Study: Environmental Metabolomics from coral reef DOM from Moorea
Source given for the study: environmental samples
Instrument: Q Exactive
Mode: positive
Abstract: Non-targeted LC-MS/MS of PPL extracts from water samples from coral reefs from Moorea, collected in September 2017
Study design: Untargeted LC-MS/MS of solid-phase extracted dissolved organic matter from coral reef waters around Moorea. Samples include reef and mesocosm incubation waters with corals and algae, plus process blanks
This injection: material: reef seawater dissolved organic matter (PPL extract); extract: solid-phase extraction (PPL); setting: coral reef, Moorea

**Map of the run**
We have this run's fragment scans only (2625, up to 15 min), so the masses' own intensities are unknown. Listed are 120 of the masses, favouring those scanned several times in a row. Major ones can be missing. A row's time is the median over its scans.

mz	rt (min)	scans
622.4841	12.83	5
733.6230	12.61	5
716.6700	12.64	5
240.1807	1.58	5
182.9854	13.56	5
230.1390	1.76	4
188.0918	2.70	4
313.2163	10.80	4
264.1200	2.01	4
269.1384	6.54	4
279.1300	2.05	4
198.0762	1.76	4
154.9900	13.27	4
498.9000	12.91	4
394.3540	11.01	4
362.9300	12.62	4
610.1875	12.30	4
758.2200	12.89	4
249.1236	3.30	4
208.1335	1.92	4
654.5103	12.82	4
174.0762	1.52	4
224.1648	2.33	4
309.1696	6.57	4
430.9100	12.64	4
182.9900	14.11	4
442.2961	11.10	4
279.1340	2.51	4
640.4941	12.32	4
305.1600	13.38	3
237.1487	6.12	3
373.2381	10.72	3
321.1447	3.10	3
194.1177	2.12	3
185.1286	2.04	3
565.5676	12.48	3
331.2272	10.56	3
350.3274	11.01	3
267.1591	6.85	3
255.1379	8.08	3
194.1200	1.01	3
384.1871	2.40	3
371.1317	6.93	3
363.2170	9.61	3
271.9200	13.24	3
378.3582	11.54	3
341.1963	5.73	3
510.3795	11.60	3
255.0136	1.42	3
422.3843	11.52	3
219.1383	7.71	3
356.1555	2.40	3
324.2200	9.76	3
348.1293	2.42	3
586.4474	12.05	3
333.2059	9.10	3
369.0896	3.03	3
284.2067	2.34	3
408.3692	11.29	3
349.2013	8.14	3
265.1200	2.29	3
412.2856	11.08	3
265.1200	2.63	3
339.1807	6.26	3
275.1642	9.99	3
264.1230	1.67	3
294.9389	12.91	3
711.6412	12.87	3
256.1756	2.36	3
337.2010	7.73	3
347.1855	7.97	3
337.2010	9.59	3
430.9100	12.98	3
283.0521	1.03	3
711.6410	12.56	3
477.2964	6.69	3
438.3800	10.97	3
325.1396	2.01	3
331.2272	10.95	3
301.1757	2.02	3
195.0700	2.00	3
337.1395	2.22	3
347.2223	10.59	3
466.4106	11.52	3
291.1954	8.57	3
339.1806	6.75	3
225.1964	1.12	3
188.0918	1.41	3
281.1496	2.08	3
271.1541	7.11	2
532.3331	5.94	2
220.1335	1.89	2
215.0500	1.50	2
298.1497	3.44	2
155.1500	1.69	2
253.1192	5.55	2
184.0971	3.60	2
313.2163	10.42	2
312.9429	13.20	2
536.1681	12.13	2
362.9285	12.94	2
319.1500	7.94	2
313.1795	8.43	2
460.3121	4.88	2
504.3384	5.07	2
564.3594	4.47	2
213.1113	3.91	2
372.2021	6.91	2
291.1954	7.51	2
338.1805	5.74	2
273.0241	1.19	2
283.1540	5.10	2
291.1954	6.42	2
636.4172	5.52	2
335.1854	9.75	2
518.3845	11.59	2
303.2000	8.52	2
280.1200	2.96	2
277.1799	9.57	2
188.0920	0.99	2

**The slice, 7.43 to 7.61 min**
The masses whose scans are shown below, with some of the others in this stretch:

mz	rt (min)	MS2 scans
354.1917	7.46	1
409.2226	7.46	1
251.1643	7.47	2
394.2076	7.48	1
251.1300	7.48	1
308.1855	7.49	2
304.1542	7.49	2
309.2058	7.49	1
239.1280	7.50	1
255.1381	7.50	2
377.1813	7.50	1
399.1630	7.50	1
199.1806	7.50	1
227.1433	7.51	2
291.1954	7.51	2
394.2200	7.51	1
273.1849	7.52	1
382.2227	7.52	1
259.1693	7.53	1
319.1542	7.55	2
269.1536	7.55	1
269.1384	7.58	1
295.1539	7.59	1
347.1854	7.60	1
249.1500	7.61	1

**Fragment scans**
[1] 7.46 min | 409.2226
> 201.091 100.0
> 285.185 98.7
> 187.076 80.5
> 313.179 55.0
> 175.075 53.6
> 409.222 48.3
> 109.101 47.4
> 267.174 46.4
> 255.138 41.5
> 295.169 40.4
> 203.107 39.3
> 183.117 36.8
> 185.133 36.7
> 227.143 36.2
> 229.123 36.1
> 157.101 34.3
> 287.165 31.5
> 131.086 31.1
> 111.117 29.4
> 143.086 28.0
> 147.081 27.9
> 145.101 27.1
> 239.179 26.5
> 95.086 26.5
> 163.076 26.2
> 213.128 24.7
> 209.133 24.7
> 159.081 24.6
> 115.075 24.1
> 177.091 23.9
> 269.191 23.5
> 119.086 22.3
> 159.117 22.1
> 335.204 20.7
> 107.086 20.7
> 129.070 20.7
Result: Candidate ion formulas, none certain: C22H33O7+, score 0.88. If right, neutral C22H32O7, [M+H]+. If C22H33O7+: fragments: 313.179 C20H25O3+, 295.169 C20H23O2+, 287.165 C18H23O3+, 285.185 C19H25O2+, 269.191 C19H25O+, 267.174 C19H23O+, 239.179 C18H23+, 229.123 C15H17O2+, 227.143 C16H19O+, 213.128 C15H17O+, 209.133 C16H17+, 203.107 C13H15O2+, 201.091 C13H13O2+, 187.076 C12H11O2+, 185.133 C14H17+, 183.117 C14H15+, 177.091 C11H13O2+, 175.075 C11H11O2+, 163.076 C10H11O2+, 159.117 C12H15+, 159.081 C11H11O+, 157.101 C12H13+, 147.081 C10H11O+, 143.086 C11H11+, 129.070 C10H9+, 119.086 C9H11+, 115.075 C6H11O2+, 111.117 C8H15+, 109.101 C8H13+, 107.086 C8H11+, 95.086 C7H11+. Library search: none. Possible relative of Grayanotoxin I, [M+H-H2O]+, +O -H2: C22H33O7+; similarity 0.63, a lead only.

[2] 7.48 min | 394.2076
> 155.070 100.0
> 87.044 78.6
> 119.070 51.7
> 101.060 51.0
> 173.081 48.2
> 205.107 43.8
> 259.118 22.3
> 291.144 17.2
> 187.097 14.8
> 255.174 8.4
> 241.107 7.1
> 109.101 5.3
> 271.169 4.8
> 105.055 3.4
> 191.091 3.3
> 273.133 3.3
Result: C17H32NO9+; most likely C17H28O9 as [M+NH4]+. No structure assigned. (p = 0.99). Likely class: Carboxylic acids and derivatives.
Annotated peaks: 87.044 C4H7O2+; 101.060 C5H9O2+; 109.101 C8H13+; 119.070 C5H11O3+; 155.070 C8H11O3+; 173.081 C8H13O4+; 187.097 C9H15O4+; 205.107 C9H17O5+; 259.118 C12H19O6+; 291.144 C13H23O7+

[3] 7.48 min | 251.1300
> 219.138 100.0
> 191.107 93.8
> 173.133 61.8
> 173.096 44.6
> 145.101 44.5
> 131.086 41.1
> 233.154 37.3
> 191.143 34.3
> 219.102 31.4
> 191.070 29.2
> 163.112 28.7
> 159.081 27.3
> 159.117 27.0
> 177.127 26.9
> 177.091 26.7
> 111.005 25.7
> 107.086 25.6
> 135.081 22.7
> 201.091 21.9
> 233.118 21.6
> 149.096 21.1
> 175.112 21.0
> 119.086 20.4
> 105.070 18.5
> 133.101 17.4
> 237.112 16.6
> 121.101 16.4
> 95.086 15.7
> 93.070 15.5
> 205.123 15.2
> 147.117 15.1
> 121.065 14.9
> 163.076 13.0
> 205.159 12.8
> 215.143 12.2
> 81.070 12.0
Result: Fragments with one fitting formula: 173.133 C13H17+, 159.117 C12H15+, 149.096 C10H13O+, 147.117 C11H15+, 133.101 C10H13+, 121.101 C9H13+, 119.086 C9H11+, 107.086 C8H11+, 105.070 C8H9+, 95.086 C7H11+, 93.070 C7H9+, 81.070 C6H9+. Formula: undetermined. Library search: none.

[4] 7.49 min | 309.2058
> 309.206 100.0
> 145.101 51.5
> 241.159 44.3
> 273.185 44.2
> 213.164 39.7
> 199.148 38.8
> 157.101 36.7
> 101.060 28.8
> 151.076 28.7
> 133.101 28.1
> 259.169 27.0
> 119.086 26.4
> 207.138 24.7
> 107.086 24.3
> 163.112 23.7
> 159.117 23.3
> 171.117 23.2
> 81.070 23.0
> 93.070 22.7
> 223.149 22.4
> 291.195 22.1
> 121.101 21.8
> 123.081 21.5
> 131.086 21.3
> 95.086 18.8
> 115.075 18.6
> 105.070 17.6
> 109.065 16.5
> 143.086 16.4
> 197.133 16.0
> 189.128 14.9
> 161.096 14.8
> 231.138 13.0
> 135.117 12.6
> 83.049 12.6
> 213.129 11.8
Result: Ion formula C18H29O4+; adduct and structure open. (p = 0.97).
Annotated peaks: 81.070 C6H9+; 83.049 C5H7O+; 93.070 C7H9+; 95.086 C7H11+; 101.060 C5H9O2+; 105.070 C8H9+; 107.086 C8H11+; 109.065 C7H9O+; 115.075 C6H11O2+; 119.086 C9H11+; 121.101 C9H13+; 123.081 C8H11O+; 133.101 C10H13+; 135.117 C10H15+; 143.086 C11H11+; 151.076 C9H11O2+; 157.101 C12H13+; 159.117 C12H15+; 161.096 C11H13O+; 163.112 C11H15O+; 189.128 C13H17O+; 197.133 C15H17+; 199.148 C15H19+; 207.138 C13H19O2+; 213.164 C16H21+; 223.149 C17H19+; 231.138 C15H19O2+; 241.159 C17H21O+; 259.169 C17H23O2+; 273.185 C18H25O2+ (2 H2O lost); 291.195 C18H27O3+ (H2O lost); 309.206 precursor

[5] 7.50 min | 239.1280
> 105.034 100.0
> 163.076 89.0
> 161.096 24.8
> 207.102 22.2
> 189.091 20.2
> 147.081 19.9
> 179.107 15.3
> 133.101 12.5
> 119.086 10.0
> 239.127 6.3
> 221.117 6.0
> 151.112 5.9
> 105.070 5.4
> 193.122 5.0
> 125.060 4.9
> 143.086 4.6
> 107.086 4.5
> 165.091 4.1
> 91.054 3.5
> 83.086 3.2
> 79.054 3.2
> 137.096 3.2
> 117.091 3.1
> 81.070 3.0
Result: C13H19O4+; most likely C13H18O4 as [M+H]+. No structure assigned. (p = 0.97). Likely class: Benzene and substituted derivatives.
Annotated peaks: 105.034 C7H5O+; 105.070 C8H9+; 107.086 C8H11+; 119.086 C9H11+; 125.060 C7H9O2+; 133.101 C10H13+; 143.086 C11H11+; 147.081 C10H11O+ (C3H8O3 lost); 151.112 C10H15O+ (C3H4O3 lost); 161.096 C11H13O+ (C2H6O3 lost); 163.076 C10H11O2+ (C3H8O2 lost); 165.091 C10H13O2+ (C3H6O2 lost); 179.107 C11H15O2+ (C2H4O2 lost); 189.091 C12H13O2+; 193.122 C12H17O2+ (CH2O2 lost); 207.102 C12H15O3+ (CH4O lost); 221.117 C13H17O3+ (H2O lost); 239.127 precursor

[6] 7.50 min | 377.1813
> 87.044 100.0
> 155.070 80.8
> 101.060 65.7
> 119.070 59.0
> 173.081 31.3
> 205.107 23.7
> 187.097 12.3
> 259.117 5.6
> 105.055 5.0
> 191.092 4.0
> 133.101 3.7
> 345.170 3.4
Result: Elutes with scan 2, and the two masses fit one molecule, C17H28O9, as [M+NH4]+ there and [M+H]+ here. That would make the ion C17H29O9+.
Annotated peaks: 87.044 C4H7O2+; 101.060 C5H9O2+; 105.055 C4H9O3+; 119.070 C5H11O3+; 155.070 C8H11O3+; 173.081 C8H13O4+; 187.097 C9H15O4+; 191.092 C8H15O5+; 205.107 C9H17O5+

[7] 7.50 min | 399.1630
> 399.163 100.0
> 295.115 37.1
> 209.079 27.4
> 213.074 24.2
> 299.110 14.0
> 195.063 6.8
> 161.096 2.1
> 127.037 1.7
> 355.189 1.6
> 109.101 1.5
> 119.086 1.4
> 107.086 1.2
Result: Appears at about the same time as scan 2, and together they fit one molecule, C17H28O9, as [M+NH4]+ there and [M+Na]+ here. The ion is then C17H28NaO9+.
Possible structures for C17H28O9 [M+Na]+ (probability): COC(=O)CC(C)OC(=O)CC(C)OC(=O)CC(C)OC(=O)CC(C)O (in silico) (15%); not listed (85%)
Annotated peaks: 127.037 C4H8NaO3+; 161.096 C11H13O+; 195.063 C8H12NaO4+; 209.079 C9H14NaO4+; 213.074 C8H14NaO5+; 295.115 C13H20NaO6+; 299.110 C12H20NaO7+; 399.163 precursor

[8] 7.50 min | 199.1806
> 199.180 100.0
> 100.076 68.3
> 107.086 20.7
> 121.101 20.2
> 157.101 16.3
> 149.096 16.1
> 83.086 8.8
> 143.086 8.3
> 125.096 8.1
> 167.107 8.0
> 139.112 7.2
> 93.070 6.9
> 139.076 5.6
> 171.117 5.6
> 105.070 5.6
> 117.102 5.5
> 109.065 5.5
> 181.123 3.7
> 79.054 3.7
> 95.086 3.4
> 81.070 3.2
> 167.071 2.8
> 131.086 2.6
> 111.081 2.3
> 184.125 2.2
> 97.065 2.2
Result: C11H23N2O+; most likely C11H22N2O as [M+H]+. No structure assigned. (p = 0.94).
Annotated peaks: 79.054 C6H7+; 81.070 C6H9+; 83.086 C6H11+; 93.070 C7H9+; 95.086 C7H11+; 100.076 C5H10NO+ (C6H13N lost); 105.070 C8H9+; 107.086 C8H11+; 109.065 C7H9O+; 117.102 C5H13N2O+ (C6H10 lost); 121.101 C9H13+; 125.096 C8H13O+ (C3H10N2 lost); 139.112 C9H15O+ (C2H8N2 lost); 199.180 precursor

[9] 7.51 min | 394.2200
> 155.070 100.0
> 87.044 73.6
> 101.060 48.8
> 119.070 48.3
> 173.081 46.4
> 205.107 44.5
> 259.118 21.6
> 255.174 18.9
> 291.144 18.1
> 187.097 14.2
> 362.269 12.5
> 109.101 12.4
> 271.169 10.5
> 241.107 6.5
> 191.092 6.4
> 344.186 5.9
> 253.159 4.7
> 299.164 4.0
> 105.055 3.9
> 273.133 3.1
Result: Tentative composition C19H33NNaO6+. This ion alone may not settle the call. (p = 0.56).
Annotated peaks: 87.044 C4H7O2+; 101.060 C5H9O2+; 109.101 C8H13+; 119.070 C5H11O3+; 155.070 C8H11O3+; 173.081 C8H13O4+; 187.097 C9H15O4+; 191.092 C8H15O5+; 205.107 C9H17O5+; 241.107 C12H17O5+; 253.159 C18H21O+; 255.174 C18H23O+; 259.118 C12H19O6+; 271.169 C18H23O2+; 291.144 C14H22NNaO4+•; 299.164 C19H23O3+

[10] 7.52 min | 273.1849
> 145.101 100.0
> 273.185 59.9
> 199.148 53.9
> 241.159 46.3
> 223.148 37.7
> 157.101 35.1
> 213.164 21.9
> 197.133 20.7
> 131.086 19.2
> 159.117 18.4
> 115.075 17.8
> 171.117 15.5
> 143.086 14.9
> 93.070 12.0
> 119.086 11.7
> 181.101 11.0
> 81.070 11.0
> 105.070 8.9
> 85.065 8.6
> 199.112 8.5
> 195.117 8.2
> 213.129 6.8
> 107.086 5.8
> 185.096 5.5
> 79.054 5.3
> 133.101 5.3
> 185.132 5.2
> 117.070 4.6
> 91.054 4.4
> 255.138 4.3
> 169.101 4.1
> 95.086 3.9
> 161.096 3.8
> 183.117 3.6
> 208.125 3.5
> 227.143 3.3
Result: Ion formula C18H25O2+; adduct and structure open. (p = 0.96).
Annotated peaks: 79.054 C6H7+; 81.070 C6H9+; 85.065 C5H9O+; 91.054 C7H7+; 93.070 C7H9+; 105.070 C8H9+; 107.086 C8H11+; 115.075 C6H11O2+; 117.070 C9H9+; 119.086 C9H11+; 133.101 C10H13+; 143.086 C11H11+; 157.101 C12H13+; 159.117 C12H15+; 169.101 C13H13+; 171.117 C13H15+; 185.096 C13H13O+ (C5H12O lost); 185.132 C14H17+ (C4H8O2 lost); 195.117 C15H15+; 197.133 C15H17+ (C3H8O2 lost); 199.112 C14H15O+ (C4H10O lost); 199.148 C15H19+ (C3H6O2 lost); 213.164 C16H21+ (C2H4O2 lost); 223.148 C17H19+; 241.159 C17H21O+ (CH4O lost); 273.185 precursor

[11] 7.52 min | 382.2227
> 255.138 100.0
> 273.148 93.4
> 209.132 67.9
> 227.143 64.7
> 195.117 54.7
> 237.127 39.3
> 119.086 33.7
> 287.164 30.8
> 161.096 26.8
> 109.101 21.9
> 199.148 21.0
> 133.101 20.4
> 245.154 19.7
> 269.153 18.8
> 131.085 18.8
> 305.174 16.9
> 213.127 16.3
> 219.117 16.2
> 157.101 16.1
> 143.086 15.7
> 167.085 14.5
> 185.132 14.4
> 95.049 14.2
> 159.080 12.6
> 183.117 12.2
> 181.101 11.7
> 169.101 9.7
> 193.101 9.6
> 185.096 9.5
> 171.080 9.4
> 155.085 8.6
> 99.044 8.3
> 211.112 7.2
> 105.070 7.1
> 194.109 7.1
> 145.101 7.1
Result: C20H32NO6+; most likely C20H28O6 as [M+NH4]+. No structure assigned. (p = 0.98).
Annotated peaks: 95.049 C6H7O+; 99.044 C5H7O2+; 105.070 C8H9+; 109.101 C8H13+; 119.086 C9H11+; 133.101 C10H13+; 143.086 C11H11+; 155.085 C12H11+; 157.101 C12H13+; 159.080 C11H11O+; 161.096 C11H13O+; 167.085 C13H11+; 169.101 C13H13+; 171.080 C12H11O+; 181.101 C14H13+; 183.117 C14H15+; 185.096 C13H13O+; 185.132 C14H17+; 193.101 C15H13+; 195.117 C15H15+; 199.148 C15H19+; 209.132 C16H17+; 219.117 C17H15+; 237.127 C17H17O+; 245.154 C16H21O2+; 255.138 C17H19O2+; 269.153 C18H21O2+; 273.148 C17H21O3+; 287.164 C18H23O3+; 305.174 C18H25O4+ (C2H7NO2 lost)

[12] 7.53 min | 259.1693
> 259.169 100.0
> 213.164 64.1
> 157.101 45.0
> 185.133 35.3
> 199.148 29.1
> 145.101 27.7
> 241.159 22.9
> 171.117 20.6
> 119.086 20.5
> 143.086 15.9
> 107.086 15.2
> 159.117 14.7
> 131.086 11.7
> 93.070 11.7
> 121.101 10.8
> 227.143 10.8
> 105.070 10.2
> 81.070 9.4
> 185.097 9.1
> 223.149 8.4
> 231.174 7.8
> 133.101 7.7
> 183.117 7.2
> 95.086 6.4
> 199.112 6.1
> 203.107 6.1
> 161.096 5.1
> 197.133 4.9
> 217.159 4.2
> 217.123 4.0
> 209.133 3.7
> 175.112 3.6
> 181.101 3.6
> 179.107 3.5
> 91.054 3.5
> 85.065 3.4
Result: Ion formula C17H23O2+; adduct and structure open. (p = 1.00).
Annotated peaks: 81.070 C6H9+; 85.065 C5H9O+; 91.054 C7H7+; 93.070 C7H9+; 95.086 C7H11+; 105.070 C8H9+; 107.086 C8H11+; 119.086 C9H11+; 121.101 C9H13+; 133.101 C10H13+; 143.086 C11H11+; 157.101 C12H13+; 159.117 C12H15+; 161.096 C11H13O+ (C6H10O lost); 171.117 C13H15+ (C4H8O2 lost); 175.112 C12H15O+ (C5H8O lost); 179.107 C11H15O2+ (C6H8 lost); 181.101 C14H13+; 183.117 C14H15+ (C3H8O2 lost); 185.097 C13H13O+ (C4H10O lost); 185.133 C14H17+ (C3H6O2 lost); 197.133 C15H17+ (C2H6O2 lost); 199.112 C14H15O+ (C3H8O lost); 199.148 C15H19+ (C2H4O2 lost); 203.107 C13H15O2+ (C4H8 lost); 209.133 C16H17+; 213.164 C16H21+ (CH2O2 lost); 217.123 C14H17O2+ (C3H6 lost); 217.159 C15H21O+ (C2H2O lost); 223.149 C17H19+ (2 H2O lost); 227.143 C16H19O+ (CH4O lost); 231.174 C16H23O+ (CO lost); 241.159 C17H21O+ (H2O lost); 259.169 precursor

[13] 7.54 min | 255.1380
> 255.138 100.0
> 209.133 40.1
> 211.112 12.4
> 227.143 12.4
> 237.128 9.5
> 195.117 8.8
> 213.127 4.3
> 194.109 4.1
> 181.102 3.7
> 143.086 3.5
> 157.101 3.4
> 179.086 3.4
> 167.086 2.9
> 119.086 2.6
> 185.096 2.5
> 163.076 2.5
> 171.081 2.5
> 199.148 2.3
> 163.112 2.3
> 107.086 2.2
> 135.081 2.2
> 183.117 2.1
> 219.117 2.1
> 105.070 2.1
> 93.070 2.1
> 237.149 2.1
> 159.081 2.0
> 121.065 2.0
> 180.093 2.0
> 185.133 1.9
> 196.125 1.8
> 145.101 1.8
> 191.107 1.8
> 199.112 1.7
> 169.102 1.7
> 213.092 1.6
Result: Ion formula C17H19O2+; adduct and structure open. (p = 1.00).
Annotated peaks: 93.070 C7H9+; 105.070 C8H9+; 107.086 C8H11+; 119.086 C9H11+; 121.065 C8H9O+; 135.081 C9H11O+; 143.086 C11H11+; 157.101 C12H13+ (C5H6O2 lost); 159.081 C11H11O+ (C6H8O lost); 163.076 C10H11O2+ (C7H8 lost); 163.112 C11H15O+ (C6H4O lost); 167.086 C13H11+ (C4H8O2 lost); 169.102 C13H13+ (C4H6O2 lost); 171.081 C12H11O+ (C5H8O lost); 179.086 C14H11+ (C3H8O2 lost); 181.102 C14H13+ (C3H6O2 lost); 183.117 C14H15+ (C3H4O2 lost); 185.096 C13H13O+ (C4H6O lost); 185.133 C14H17+ (C3H2O2 lost); 191.107 C12H15O2+ (C5H4 lost); 194.109 C15H14+•; 195.117 C15H15+ (C2H4O2 lost); 199.112 C14H15O+ (C3H4O lost); 199.148 C15H19+ (C2O2 lost); 209.133 C16H17+ (CH2O2 lost); 211.112 C15H15O+ (C2H4O lost); 213.092 C14H13O2+ (C3H6 lost); 213.127 C15H17O+ (C2H2O lost); 219.117 C17H15+ (2 H2O lost); 227.143 C16H19O+ (CO lost); 237.128 C17H17O+ (H2O lost); 255.138 precursor

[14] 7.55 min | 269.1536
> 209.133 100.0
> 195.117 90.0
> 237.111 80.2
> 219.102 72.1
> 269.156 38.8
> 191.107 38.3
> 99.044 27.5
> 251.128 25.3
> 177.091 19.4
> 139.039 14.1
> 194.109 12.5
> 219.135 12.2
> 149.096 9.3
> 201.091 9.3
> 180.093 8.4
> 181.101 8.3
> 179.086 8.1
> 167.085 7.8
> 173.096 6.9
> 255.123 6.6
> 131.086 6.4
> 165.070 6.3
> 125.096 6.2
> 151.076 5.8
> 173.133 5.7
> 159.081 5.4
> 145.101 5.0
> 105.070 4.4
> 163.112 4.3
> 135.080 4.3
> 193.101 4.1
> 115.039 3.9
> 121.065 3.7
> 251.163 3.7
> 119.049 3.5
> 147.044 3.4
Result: Tentative composition C18H21O2+. (p = 0.56).
Annotated peaks: 99.044 C5H7O2+; 105.070 C8H9+; 125.096 C8H13O+; 135.080 C9H11O+; 149.096 C10H13O+; 151.076 C9H11O2+; 159.081 C11H11O+; 163.112 C11H15O+; 165.070 C13H9+; 167.085 C13H11+; 173.096 C12H13O+ (C6H8O lost); 173.133 C13H17+ (C5H4O2 lost); 177.091 C11H13O2+ (C7H8 lost); 179.086 C14H11+ (C4H10O2 lost); 181.101 C14H13+ (C4H8O2 lost); 191.107 C12H15O2+ (C6H6 lost); 193.101 C15H13+ (C3H8O2 lost); 194.109 C15H14+•; 195.117 C15H15+ (C3H6O2 lost); 201.091 C13H13O2+ (C5H8 lost); 209.133 C16H17+ (C2H4O2 lost); 269.156 precursor

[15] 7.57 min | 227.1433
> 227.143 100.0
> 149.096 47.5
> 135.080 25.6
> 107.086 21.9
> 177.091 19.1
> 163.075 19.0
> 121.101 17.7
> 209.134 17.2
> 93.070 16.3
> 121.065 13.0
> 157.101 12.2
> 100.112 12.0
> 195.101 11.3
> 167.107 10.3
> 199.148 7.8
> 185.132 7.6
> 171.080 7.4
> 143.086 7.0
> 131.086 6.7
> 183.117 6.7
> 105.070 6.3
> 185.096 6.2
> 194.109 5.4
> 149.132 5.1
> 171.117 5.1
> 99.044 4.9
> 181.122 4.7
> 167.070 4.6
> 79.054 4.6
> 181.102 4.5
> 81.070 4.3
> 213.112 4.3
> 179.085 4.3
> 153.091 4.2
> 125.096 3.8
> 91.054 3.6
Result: Ion formula C16H19O+; adduct and structure open. (p = 0.95).
Annotated peaks: 79.054 C6H7+; 81.070 C6H9+; 91.054 C7H7+; 93.070 C7H9+; 105.070 C8H9+; 107.086 C8H11+; 121.065 C8H9O+; 121.101 C9H13+; 125.096 C8H13O+; 135.080 C9H11O+ (C7H8 lost); 143.086 C11H11+ (C5H8O lost); 149.096 C10H13O+ (C6H6 lost); 157.101 C12H13+ (C4H6O lost); 171.080 C12H11O+ (C4H8 lost); 171.117 C13H15+ (C3H4O lost); 179.085 C14H11+; 181.102 C14H13+ (C2H6O lost); 183.117 C14H15+ (C2H4O lost); 185.096 C13H13O+ (C3H6 lost); 185.132 C14H17+ (C2H2O lost); 194.109 C15H14+•; 199.148 C15H19+ (CO lost); 209.134 C16H17+ (H2O lost); 227.143 precursor

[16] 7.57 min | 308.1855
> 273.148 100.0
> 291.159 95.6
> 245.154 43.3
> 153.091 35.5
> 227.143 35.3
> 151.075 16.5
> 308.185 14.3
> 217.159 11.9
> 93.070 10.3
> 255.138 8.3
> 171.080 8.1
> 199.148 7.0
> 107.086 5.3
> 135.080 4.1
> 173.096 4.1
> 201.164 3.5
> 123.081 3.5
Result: Level 3: related to the [M+NH4]+ ion of Ambrosic acid, C=C(C(=O)O)C1CC2(C)C(=O)CCC23OC1CC3C, with +C2H2 (+26.0157 Da). Ion C17H26NO4+, neutral C17H22O4. The formula is firmer than the structure.
Annotated peaks: 107.086 C8H11+; 123.081 C8H11O+; 135.080 C9H11O+; 151.075 C9H11O2+; 153.091 C9H13O2+; 173.096 C12H13O+; 199.148 C15H19+; 217.159 C15H21O+ (C2H5NO3 lost); 227.143 C16H19O+; 245.154 C16H21O2+ (CH5NO2 lost); 255.138 C17H19O2+ (2 H2O + NH3 lost); 273.148 C17H21O3+ (H2O + NH3 lost); 291.159 C17H23O4+ (NH3 lost); 308.185 precursor

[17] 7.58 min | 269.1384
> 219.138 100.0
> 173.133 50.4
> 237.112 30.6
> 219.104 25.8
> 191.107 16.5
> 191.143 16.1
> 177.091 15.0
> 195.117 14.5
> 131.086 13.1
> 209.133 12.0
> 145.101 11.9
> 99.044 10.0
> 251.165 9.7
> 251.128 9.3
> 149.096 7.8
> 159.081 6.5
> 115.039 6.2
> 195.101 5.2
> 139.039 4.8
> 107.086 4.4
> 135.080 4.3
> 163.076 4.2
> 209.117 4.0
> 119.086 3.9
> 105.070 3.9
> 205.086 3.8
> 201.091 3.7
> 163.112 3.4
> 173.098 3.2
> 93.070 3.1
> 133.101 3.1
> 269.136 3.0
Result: Ion formula C14H21O5+; adduct and structure open. (p = 0.91).
Annotated peaks: 99.044 C5H7O2+; 107.086 C8H11+; 115.039 C5H7O3+; 135.080 C9H11O+; 139.039 C7H7O3+; 149.096 C10H13O+; 159.081 C11H11O+; 163.076 C10H11O2+; 173.133 C13H17+ (CH4O5 lost); 177.091 C11H13O2+ (C3H8O3 lost); 191.107 C12H15O2+ (C2H6O3 lost); 191.143 C13H19O+ (CH2O4 lost); 195.101 C11H15O3+ (C3H6O2 lost); 209.117 C12H17O3+ (C2H4O2 lost); 237.112 C13H17O4+ (CH4O lost); 251.128 C14H19O4+ (H2O lost); 269.136 precursor

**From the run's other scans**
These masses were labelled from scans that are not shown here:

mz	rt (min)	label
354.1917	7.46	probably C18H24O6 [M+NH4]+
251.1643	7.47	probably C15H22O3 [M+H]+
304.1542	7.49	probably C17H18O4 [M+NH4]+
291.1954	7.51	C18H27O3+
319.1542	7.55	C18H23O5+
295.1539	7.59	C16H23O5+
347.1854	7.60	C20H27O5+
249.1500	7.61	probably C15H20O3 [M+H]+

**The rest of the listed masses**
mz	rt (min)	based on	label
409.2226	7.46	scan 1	unassigned
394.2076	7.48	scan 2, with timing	probably [M+NH4]+ of the molecule that gives 377.1813 (C17H28O9)
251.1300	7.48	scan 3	unassigned
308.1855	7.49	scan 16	probably C17H22O4 [M+NH4]+
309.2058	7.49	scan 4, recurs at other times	C18H29O4+ (perhaps background, or a peak's tail)
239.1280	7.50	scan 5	probably C13H18O4 [M+H]+
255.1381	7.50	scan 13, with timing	probably [M+H-2H2O]+ of the molecule that gives 308.1855 (C17H22O4)
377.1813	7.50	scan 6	probably C17H28O9 [M+H]+
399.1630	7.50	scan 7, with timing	probably [M+Na]+ of the molecule that gives 377.1813 (C17H28O9)
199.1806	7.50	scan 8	probably C11H22N2O [M+H]+
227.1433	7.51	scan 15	C16H19O+
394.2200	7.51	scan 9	tentatively C19H33NNaO6+
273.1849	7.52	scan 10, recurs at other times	C18H25O2+ (perhaps background, or a peak's tail)
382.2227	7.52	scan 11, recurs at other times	probably C20H28O6 [M+NH4]+ (perhaps background, or a peak's tail)
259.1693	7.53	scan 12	C17H23O2+
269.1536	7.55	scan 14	tentatively C18H21O2+
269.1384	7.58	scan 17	C14H21O5+

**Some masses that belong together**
- At 7.49 min, 2 masses probably come from one molecule, C17H22O4: 308.1855 [M+NH4]+ and 255.1381 [M+H-2H2O]+.
- At 7.50 min, 3 masses probably come from one molecule, C17H28O9: 377.1813 [M+H]+, 399.1630 [M+Na]+ and 394.2076 [M+NH4]+.